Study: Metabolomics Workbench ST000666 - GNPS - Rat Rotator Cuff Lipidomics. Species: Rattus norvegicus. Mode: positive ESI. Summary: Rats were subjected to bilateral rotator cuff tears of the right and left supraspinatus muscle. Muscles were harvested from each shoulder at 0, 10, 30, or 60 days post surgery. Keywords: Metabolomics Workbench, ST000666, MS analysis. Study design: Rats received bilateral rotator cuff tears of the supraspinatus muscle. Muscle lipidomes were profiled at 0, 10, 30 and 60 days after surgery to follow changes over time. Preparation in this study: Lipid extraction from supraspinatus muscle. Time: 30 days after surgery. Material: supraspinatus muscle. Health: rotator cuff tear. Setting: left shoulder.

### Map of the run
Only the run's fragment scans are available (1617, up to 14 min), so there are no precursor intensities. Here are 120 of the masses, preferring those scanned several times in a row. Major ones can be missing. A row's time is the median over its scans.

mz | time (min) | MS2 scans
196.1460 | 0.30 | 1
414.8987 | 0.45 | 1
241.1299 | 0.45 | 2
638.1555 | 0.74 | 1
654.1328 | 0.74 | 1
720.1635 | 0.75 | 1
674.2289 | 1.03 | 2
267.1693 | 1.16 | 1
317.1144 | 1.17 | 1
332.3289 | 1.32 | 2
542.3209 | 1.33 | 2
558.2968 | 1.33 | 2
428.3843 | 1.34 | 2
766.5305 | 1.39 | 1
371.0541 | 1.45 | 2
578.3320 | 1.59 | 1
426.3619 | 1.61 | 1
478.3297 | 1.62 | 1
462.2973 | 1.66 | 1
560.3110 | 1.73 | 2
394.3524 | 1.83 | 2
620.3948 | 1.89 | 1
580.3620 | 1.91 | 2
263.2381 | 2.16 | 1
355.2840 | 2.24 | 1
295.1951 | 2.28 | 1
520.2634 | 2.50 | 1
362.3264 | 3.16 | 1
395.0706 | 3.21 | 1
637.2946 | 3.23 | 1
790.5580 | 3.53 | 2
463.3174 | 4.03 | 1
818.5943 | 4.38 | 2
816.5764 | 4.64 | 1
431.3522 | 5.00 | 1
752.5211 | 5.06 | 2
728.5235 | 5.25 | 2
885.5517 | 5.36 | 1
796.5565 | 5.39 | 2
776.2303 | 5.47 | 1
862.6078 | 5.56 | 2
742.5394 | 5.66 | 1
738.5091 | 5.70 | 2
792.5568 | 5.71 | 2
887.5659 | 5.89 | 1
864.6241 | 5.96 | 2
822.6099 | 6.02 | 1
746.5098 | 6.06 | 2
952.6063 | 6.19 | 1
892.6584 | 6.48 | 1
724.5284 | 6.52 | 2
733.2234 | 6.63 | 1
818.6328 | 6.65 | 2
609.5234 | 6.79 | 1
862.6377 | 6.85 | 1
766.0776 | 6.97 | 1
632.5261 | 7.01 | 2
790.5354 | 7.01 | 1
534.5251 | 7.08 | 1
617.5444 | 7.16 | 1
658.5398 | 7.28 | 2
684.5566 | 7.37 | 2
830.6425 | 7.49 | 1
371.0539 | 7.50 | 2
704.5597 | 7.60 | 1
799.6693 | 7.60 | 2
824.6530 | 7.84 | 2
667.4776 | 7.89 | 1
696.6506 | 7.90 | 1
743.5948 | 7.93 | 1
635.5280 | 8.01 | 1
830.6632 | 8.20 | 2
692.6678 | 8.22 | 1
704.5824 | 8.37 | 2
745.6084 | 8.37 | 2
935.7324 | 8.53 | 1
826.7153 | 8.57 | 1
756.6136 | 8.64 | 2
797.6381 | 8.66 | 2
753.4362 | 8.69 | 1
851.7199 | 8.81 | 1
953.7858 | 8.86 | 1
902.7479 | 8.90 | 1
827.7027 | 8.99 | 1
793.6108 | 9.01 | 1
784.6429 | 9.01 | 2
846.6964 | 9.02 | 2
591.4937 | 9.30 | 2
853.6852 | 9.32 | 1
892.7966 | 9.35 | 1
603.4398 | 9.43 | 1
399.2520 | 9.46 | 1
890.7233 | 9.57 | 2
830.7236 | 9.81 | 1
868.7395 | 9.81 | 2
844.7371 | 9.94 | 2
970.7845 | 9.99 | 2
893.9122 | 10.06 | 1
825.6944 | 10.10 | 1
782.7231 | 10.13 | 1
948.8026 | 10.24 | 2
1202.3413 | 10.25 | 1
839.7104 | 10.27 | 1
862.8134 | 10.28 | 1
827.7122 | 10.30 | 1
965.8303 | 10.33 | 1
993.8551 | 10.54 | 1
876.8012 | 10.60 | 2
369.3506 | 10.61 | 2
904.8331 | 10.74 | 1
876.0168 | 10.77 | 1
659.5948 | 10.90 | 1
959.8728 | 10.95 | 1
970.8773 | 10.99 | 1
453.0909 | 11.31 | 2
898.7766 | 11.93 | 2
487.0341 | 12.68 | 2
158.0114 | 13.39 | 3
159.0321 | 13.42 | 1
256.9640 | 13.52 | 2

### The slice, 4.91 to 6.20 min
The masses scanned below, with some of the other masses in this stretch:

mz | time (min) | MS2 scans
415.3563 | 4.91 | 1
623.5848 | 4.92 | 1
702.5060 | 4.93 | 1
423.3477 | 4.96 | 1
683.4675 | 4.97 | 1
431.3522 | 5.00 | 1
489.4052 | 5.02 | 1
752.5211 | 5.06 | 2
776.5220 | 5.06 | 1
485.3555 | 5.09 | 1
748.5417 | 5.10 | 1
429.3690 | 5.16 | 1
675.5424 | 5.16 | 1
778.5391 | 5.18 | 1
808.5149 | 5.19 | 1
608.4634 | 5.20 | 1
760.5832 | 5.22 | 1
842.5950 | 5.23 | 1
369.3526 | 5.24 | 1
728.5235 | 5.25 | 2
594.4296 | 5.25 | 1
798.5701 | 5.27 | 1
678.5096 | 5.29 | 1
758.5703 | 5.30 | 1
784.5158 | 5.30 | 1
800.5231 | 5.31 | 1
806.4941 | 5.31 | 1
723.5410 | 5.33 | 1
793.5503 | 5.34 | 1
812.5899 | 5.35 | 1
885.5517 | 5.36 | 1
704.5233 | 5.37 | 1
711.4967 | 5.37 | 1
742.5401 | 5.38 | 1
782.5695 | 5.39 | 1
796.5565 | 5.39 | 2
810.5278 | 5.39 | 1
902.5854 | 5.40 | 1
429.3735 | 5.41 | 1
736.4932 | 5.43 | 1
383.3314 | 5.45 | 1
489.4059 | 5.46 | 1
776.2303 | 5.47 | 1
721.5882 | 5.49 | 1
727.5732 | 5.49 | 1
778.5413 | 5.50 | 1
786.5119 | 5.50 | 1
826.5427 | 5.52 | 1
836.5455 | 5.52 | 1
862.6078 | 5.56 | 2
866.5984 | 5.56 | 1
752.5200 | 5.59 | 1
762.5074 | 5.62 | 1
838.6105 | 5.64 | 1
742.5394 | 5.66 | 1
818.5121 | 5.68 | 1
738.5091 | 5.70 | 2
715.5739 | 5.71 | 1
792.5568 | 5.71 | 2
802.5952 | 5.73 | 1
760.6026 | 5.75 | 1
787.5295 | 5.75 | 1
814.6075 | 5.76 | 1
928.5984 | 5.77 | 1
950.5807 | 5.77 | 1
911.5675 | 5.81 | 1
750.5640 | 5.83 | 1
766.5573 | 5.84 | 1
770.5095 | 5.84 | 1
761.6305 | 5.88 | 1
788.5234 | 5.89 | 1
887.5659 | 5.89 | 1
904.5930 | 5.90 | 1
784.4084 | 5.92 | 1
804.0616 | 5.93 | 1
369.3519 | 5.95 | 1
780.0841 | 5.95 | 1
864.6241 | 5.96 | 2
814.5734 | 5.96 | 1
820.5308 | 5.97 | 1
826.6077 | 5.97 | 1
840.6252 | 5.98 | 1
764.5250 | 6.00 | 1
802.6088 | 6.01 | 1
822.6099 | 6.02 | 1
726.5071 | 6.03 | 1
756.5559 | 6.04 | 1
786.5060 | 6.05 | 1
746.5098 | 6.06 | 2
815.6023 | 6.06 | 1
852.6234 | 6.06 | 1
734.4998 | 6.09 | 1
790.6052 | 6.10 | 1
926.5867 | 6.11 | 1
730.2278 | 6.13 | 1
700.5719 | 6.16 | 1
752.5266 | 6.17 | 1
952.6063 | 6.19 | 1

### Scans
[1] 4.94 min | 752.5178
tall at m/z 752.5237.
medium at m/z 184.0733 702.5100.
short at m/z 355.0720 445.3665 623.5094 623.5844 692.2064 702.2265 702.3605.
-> Ion formula probably C42H75NO8P+. This scan alone may not settle the call. (p = 0.71).
Annotated peaks: 184.0733: C5H15NO4P+; 702.5100: C38H73NO8P+ loss of C4H2; 752.5237: C42H75NO8P+ precursor

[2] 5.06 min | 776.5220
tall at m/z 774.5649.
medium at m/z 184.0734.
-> Ion formula probably C44H75NO8P+. Much of the strong signal is not assigned to this ion.

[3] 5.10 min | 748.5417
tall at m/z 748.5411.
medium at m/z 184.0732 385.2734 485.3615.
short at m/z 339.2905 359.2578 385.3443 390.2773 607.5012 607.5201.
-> Losses from the precursor: C2H8NO4P to 607.5201.

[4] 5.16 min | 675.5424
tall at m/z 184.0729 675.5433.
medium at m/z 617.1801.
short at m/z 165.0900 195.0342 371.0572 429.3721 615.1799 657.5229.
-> Lipid: SM 32:1;O2 (C37H75N2O6P, [M+H]+).
Annotated peaks: 184.0729: C5H15NO4P+; 675.5433: C37H76N2O6P+ precursor

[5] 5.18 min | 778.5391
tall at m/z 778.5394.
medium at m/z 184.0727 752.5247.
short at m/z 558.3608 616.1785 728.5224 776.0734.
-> PC 36:6, C44H76NO8P, [M+H]+; phosphatidylcholine by its class-specific fragments. Sum composition; the individual chains are not resolved.
Annotated peaks: 184.0727: C5H15NO4P+; 728.5224: C40H75NO8P+ loss of C4H2; 752.5247: C42H75NO8P+ loss of C2H2; 778.5394: C44H77NO8P+ precursor

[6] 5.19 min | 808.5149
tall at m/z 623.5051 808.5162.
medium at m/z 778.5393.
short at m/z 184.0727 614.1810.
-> Fragments are those of a phosphatidylserine. Mass fits PS 38:6, C44H74NO10P, as [M+H]+. Sum composition; the individual chains are not resolved.

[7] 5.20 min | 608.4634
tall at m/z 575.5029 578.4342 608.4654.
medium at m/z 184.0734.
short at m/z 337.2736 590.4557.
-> C32H67NO7P+; most likely C32H66NO7P as [M+H]+. No structure assigned. (p = 0.71). Class: Glycerophospholipids. This scan alone may not settle the call.
Annotated peaks: 184.0734: C5H15NO4P+; 590.4557: C32H65NO6P+ loss of H2O; 608.4654: C32H67NO7P+ precursor

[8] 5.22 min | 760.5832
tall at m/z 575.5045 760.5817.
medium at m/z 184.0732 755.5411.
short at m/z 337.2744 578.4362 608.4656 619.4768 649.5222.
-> Probably PC 34:1, C42H82NO8P, as [M+H]+. (p = 0.78).
Annotated peaks: 184.0732: C5H15NO4P+; 575.5045: C37H67O4+; 608.4656: C32H67NO7P+; 760.5817: C42H83NO8P+ precursor

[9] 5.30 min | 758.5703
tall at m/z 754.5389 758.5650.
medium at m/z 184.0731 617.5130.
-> The ion is C42H81NO8P+.

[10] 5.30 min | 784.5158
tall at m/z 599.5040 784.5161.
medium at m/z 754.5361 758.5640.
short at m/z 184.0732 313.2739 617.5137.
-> Fragments are those of a phosphatidylserine. Mass fits PS 36:4, C42H74NO10P, as [M+H]+.
Annotated peaks: 313.2739: C19H37O3+; 599.5040: C39H67O4+; 617.5137: C39H69O5+; 784.5161: C42H75NO10P+ precursor

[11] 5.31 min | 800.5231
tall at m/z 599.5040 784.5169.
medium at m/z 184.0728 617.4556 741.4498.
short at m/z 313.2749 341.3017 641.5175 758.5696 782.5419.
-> Ion formula probably C46H75NO8P+. (p = 0.80). Class: Glycerophospholipids.
Annotated peaks: 184.0728: C5H15NO4P+; 313.2749: C19H37O3+; 599.5040: C39H67O4+; 741.4498: C43H66O8P+ loss of C3H9N

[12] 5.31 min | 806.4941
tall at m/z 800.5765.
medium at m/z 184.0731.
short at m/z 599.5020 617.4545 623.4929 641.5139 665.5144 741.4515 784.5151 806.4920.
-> Comes out with scan 10, and together they fit one molecule, C42H74NO10P, as [M+H]+ there and [M+Na]+ here. The ion is then C42H74NNaO10P+.

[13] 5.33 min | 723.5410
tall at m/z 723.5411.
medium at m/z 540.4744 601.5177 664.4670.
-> The ion is C39H77N2NaO6P+. (p = 1.00). Class: Sphingolipids.
Annotated peaks: 540.4744: C34H63NNaO2+; 664.4670: C36H68NNaO6P+ loss of C3H9N; 723.5411: C39H77N2NaO6P+ precursor

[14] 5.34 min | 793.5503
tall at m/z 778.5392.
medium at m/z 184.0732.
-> Ion formula probably C44H78N2O8P+.

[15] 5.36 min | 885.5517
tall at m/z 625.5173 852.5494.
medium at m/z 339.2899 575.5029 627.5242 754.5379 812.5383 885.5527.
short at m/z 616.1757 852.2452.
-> C47H82O13P+; most likely C47H81O13P as [M+H]+. No structure assigned. (p = 0.82). Class: Glycerophospholipids.
Annotated peaks: 339.2899: C21H39O3+; 575.5029: C37H67O4+; 885.5527: C47H82O13P+ precursor

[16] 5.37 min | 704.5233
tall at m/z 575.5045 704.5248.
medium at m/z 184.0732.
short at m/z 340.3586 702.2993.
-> Lipid: PC 30:1 (C38H74NO8P, [M+H]+). Only the total of carbons and double bonds is known.
Annotated peaks: 184.0732: C5H15NO4P+; 340.3586: C22H46NO+; 575.5045: C37H67O4+; 704.5248: C38H75NO8P+ precursor

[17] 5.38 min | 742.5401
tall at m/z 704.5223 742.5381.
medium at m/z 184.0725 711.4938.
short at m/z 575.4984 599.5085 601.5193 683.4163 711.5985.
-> Ion formula probably C41H77NO8P+. (p = 0.55).
Annotated peaks: 184.0725: C5H15NO4P+; 601.5193: C39H69O4+; 704.5223: C38H75NO8P+ loss of C3H2; 711.4938: C40H72O8P+ loss of CH5N; 742.5381: C41H77NO8P+ precursor

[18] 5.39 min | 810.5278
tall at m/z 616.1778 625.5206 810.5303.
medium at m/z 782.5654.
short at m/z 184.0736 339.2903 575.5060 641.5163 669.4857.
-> phosphatidylserine; PS 38:5; C44H76NO10P; [M+H]+.
Annotated peaks: 339.2903: C21H39O3+; 669.4857: C38H70O7P+; 810.5303: C44H77NO10P+ precursor

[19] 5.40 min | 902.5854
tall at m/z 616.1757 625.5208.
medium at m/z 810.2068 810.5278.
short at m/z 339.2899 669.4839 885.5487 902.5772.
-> Elutes with scan 15, and the two masses fit one molecule, C47H81O13P, as [M+H]+ there and [M+NH4]+ here. Going by this scan only: Ion formula probably C49H86NNaO10P+. Another ion of the same compound would help confirm this. (p = 0.58).
Annotated peaks: 339.2899: C21H39O3+; 625.5208: C41H69O4+

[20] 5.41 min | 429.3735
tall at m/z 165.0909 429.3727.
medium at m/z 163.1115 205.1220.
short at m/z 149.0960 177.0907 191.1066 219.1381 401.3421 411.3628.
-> The ion is C29H49O2+. (p = 0.99). Class: Prenol lipids.
Annotated peaks: 149.0960: C10H13O+; 163.1115: C11H15O+; 165.0909: C10H13O2+; 177.0907: C11H13O2+; 191.1066: C12H15O2+; 205.1220: C13H17O2+; 219.1381: C14H19O2+; 401.3421: C27H45O2+ loss of C2H4; 411.3628: C29H47O+ loss of H2O; 429.3727: C29H49O2+ precursor

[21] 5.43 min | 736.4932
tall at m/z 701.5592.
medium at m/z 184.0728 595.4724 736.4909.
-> Ion formula probably C41H71NO8P+. Much of the strong signal is not assigned to this ion.

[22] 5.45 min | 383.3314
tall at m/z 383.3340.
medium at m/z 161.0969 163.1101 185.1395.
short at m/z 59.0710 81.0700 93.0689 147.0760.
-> By mass alone: 147.0760 C5H11N2O3+, 81.0700 C6H9+.

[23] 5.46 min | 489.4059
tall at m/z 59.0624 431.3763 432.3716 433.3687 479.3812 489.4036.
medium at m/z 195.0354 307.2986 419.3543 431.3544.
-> Candidate ion formulas, none certain: C30H53N2O3+, score 0.40.

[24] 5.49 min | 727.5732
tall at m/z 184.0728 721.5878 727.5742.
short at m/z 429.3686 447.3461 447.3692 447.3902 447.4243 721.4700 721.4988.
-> Lipid: SM 36:3;O2 (C41H79N2O6P, [M+H]+). Sum composition; the individual chains are not resolved.
Annotated peaks: 184.0728: C5H15NO4P+; 727.5742: C41H80N2O6P+ precursor

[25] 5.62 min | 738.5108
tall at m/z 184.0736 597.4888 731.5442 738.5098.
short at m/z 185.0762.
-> Ion formula probably C41H73NO8P+. (p = 0.53). Class: Glycerophospholipids.
Annotated peaks: 184.0736: C5H15NO4P+; 597.4888: C39H65O4+; 738.5098: C41H73NO8P+ precursor

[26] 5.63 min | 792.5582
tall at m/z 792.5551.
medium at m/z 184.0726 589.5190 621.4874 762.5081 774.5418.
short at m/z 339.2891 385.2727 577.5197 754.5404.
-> Ion formula probably C45H79NO8P+. (p = 0.72). Class: Glycerophospholipids. This scan alone may not settle the call.
Annotated peaks: 184.0726: C5H15NO4P+; 339.2891: C21H39O3+; 577.5197: C37H69O4+; 589.5190: C38H69O4+; 754.5404: C42H77NO8P+ loss of C3H2; 762.5081: C43H73NO8P+ loss of C2H6; 774.5418: C45H77NO7P+ loss of H2O; 792.5551: C45H79NO8P+ precursor

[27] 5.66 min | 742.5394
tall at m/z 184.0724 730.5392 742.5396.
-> Formula only (level 4): ion C41H77NO8P+; adduct uncertain.
Annotated peaks: 184.0724: C5H15NO4P+; 742.5396: C41H77NO8P+ precursor

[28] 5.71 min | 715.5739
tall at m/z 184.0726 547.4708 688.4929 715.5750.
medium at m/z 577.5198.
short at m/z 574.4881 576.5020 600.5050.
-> Ion formula probably C40H80N2O6P+. This scan alone may not settle the call.

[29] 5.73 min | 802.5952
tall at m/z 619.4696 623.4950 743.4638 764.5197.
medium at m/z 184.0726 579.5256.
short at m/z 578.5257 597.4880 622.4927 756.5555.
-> Probably PC 36:2;O, C44H84NO9P, as [M+H]+. (p = 0.73).
Annotated peaks: 184.0726: C5H15NO4P+; 578.5257: C33H73NO4P+; 619.4696: C34H68O7P+; 756.5555: C42H79NO8P+ loss of C2H6O

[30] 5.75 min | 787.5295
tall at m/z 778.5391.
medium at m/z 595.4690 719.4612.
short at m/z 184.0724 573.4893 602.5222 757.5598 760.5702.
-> Ion formula probably C42H77NO10P+. The selected precursor is its M+1 isotope peak.

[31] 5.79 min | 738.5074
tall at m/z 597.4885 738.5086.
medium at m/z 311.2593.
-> Level 3: PE 36:5 | C41H72NO8P | [M+H]+. Only the total of carbons and double bonds is known.
Annotated peaks: 311.2593: C19H35O3+; 597.4885: C39H65O4+; 738.5086: C41H73NO8P+ precursor

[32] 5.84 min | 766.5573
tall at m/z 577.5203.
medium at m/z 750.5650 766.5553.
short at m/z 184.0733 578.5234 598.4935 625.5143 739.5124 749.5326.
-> The ion is C40H81NO10P+. (p = 0.99). Class: Glycerophospholipids.
Annotated peaks: 184.0733: C5H15NO4P+; 577.5203: C37H69O4+; 598.4935: C35H69NO4P+; 749.5326: C40H78O10P+ loss of NH3; 766.5553: C40H81NO10P+ precursor

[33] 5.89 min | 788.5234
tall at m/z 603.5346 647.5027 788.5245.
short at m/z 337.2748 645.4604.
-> PE 40:8, C45H74NO8P, [M+H]+; phosphatidylethanolamine by its class-specific fragments.
Annotated peaks: 603.5346: C39H71O4+; 647.5027: C43H67O4+; 788.5245: C45H75NO8P+ precursor

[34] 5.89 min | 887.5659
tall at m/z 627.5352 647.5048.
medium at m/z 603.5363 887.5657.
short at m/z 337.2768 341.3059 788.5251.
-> Probably PI 38:4, C47H83O13P, as [M+H]+. (p = 0.72).
Annotated peaks: 341.3059: C21H41O3+; 603.5363: C39H71O4+; 627.5352: C41H71O4+; 647.5048: C36H72O7P+; 887.5657: C47H84O13P+ precursor

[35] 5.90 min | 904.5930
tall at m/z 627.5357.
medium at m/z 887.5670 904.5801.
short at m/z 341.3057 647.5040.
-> Appears at about the same time as scan 34, and together they fit one molecule, C47H83O13P, as [M+H]+ there and [M+NH4]+ here. Fragments are those of a phosphatidylinositol. Mass fits PI 38:4, C47H83O13P, as [M+NH4]+. Only the total of carbons and double bonds is known.
Annotated peaks: 341.3057: C21H41O3+; 627.5357: C41H71O4+; 887.5670: C47H84O13P+ loss of NH3

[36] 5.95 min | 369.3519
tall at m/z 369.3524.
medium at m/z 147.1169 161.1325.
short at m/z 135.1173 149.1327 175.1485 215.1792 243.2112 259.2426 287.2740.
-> The ion is C27H45+. (p = 1.00). Class: Steroids and steroid derivatives.
Annotated peaks: 135.1173: C10H15+; 147.1169: C11H15+; 149.1327: C11H17+; 161.1325: C12H17+; 175.1485: C13H19+; 215.1792: C16H23+; 243.2112: C18H27+; 259.2426: C19H31+; 287.2740: C21H35+ loss of C6H10; 369.3524: C27H45+ precursor

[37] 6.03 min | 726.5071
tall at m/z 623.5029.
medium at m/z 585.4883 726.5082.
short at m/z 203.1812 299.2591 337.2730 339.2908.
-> PE 35:4, C40H72NO8P, [M+H]+; phosphatidylethanolamine by its class-specific fragments. Only the total of carbons and double bonds is known.
Annotated peaks: 299.2591: C18H35O3+; 337.2730: C21H37O3+; 585.4883: C38H65O4+; 726.5082: C40H73NO8P+ precursor

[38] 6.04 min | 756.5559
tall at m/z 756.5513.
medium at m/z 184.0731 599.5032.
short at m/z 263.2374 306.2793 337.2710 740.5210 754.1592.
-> phosphatidylcholine; PC 34:3; C42H78NO8P; [M+H]+.
Annotated peaks: 184.0731: C5H15NO4P+; 599.5032: C39H67O4+; 740.5210: C41H75NO8P+ loss of CH4; 756.5513: C42H79NO8P+ precursor

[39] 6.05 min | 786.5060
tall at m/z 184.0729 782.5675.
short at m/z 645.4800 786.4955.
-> The ion is C43H74NNaO8P+. (p = 0.94) Class: Glycerophospholipids. Another ion of the same compound would help confirm this.

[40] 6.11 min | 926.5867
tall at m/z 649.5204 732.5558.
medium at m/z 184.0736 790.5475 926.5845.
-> Ion formula probably C51H86NNaO10P+. Another ion of the same compound would help confirm this. (p = 0.60)

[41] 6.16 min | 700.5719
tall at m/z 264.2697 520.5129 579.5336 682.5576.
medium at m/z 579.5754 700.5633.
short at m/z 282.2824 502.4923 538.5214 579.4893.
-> Lipid: HexCer 18:1;O2/16:0 (C40H77NO8, [M+H]+).
Annotated peaks: 264.2697: C18H34N+; 538.5214: C34H68NO3+; 579.5336: C37H71O4+

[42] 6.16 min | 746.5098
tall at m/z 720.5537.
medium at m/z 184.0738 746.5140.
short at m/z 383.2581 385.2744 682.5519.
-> Ion formula probably C43H73NO7P+. Much of the strong signal is not assigned to this ion.

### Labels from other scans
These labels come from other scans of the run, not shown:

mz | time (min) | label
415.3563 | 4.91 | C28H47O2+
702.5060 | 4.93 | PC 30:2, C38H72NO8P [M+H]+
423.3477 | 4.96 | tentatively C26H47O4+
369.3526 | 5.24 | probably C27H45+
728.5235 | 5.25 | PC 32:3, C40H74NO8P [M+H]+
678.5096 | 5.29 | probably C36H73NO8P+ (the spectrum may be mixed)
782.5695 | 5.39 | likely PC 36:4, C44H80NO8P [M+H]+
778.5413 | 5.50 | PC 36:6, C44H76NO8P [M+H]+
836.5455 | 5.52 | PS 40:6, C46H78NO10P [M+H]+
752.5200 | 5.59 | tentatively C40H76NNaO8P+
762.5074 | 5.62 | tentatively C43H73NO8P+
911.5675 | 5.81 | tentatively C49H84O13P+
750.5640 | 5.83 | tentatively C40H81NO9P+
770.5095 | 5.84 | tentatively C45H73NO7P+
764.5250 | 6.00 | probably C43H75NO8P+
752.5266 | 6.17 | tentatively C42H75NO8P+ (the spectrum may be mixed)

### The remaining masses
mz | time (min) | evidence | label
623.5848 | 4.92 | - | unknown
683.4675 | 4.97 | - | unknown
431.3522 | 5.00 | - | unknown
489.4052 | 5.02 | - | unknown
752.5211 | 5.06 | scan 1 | tentatively C42H75NO8P+
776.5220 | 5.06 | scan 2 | tentatively C44H75NO8P+ (the spectrum may be mixed)
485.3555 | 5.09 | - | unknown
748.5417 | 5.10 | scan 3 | unknown
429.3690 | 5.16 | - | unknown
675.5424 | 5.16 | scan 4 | SM 32:1;O2, C37H75N2O6P [M+H]+
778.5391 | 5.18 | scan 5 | PC 36:6, C44H76NO8P [M+H]+
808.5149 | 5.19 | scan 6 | PS 38:6, C44H74NO10P [M+H]+
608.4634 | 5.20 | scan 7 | probably C32H66NO7P [M+H]+
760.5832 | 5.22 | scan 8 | likely PC 34:1, C42H82NO8P [M+H]+
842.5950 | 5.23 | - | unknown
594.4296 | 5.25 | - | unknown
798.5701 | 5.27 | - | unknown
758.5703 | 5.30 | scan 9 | probably C42H81NO8P+
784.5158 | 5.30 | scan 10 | PS 36:4, C42H74NO10P [M+H]+
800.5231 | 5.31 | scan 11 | tentatively C46H75NO8P+
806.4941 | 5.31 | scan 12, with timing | probably [M+Na]+ of the molecule that gives 784.5158 (PS 36:4)
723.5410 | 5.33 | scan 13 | C39H77N2NaO6P+
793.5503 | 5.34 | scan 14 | tentatively C44H78N2O8P+
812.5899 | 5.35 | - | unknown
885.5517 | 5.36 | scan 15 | probably C47H81O13P [M+H]+
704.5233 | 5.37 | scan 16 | PC 30:1, C38H74NO8P [M+H]+
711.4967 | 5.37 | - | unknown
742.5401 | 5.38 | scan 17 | tentatively C41H77NO8P+
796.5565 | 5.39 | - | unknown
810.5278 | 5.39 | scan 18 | PS 38:5, C44H76NO10P [M+H]+
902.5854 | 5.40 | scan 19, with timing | tentatively C49H86NNaO10P+, though it may just be [M+NH4]+ of the molecule that gives 885.5517 (C47H81O13P)
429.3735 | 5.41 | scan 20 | C29H49O2+
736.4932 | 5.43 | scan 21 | tentatively C41H71NO8P+ (the spectrum may be mixed)
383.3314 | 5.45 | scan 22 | unknown
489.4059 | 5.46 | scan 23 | unknown
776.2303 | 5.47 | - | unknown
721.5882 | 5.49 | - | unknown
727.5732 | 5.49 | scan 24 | SM 36:3;O2, C41H79N2O6P [M+H]+
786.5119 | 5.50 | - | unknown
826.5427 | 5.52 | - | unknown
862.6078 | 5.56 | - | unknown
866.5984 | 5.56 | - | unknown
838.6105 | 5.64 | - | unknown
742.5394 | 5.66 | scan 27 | C41H77NO8P+
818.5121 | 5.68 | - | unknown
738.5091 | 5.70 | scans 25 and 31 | PE 36:5, C41H72NO8P [M+H]+
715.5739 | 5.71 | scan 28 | tentatively C40H80N2O6P+
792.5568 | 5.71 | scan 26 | tentatively C45H79NO8P+
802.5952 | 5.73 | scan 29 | likely PC 36:2;O, C44H84NO9P [M+H]+
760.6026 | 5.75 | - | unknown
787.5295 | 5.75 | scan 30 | perhaps an isotope peak of C42H77NO10P+
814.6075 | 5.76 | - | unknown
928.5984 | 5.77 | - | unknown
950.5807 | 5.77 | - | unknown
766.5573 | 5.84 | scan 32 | C40H81NO10P+
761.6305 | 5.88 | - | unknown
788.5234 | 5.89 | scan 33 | PE 40:8, C45H74NO8P [M+H]+
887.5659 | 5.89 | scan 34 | likely PI 38:4, C47H83O13P [M+H]+
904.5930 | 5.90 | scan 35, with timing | probably [M+NH4]+ of the molecule that gives 887.5659 (likely PI 38:4)
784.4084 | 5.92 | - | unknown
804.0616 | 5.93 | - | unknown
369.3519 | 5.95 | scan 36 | C27H45+
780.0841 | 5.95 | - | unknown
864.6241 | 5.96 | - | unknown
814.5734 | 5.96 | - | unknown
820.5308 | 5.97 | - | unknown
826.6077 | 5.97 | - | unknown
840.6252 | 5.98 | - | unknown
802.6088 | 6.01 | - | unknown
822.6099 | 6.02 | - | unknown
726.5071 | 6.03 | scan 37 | PE 35:4, C40H72NO8P [M+H]+
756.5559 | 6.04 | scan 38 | PC 34:3, C42H78NO8P [M+H]+
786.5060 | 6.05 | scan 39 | probably C43H74NNaO8P+
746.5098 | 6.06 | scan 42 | tentatively C43H73NO7P+ (the spectrum may be mixed)
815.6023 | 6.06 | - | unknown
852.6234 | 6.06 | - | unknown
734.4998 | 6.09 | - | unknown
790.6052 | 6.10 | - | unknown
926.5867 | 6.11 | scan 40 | tentatively C51H86NNaO10P+
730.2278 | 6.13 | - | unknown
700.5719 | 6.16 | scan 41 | HexCer 18:1;O2/16:0, C40H77NO8 [M+H]+
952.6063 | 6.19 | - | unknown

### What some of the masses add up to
- At 5.30 min, 2 masses probably come from one molecule, PS 36:4 (C42H74NO10P): 784.5158 [M+H]+ and 806.4941 [M+Na]+.
- At 5.89 min, 2 masses probably come from one molecule, likely PI 38:4 (C47H83O13P): 887.5659 [M+H]+ and 904.5930 [M+NH4]+.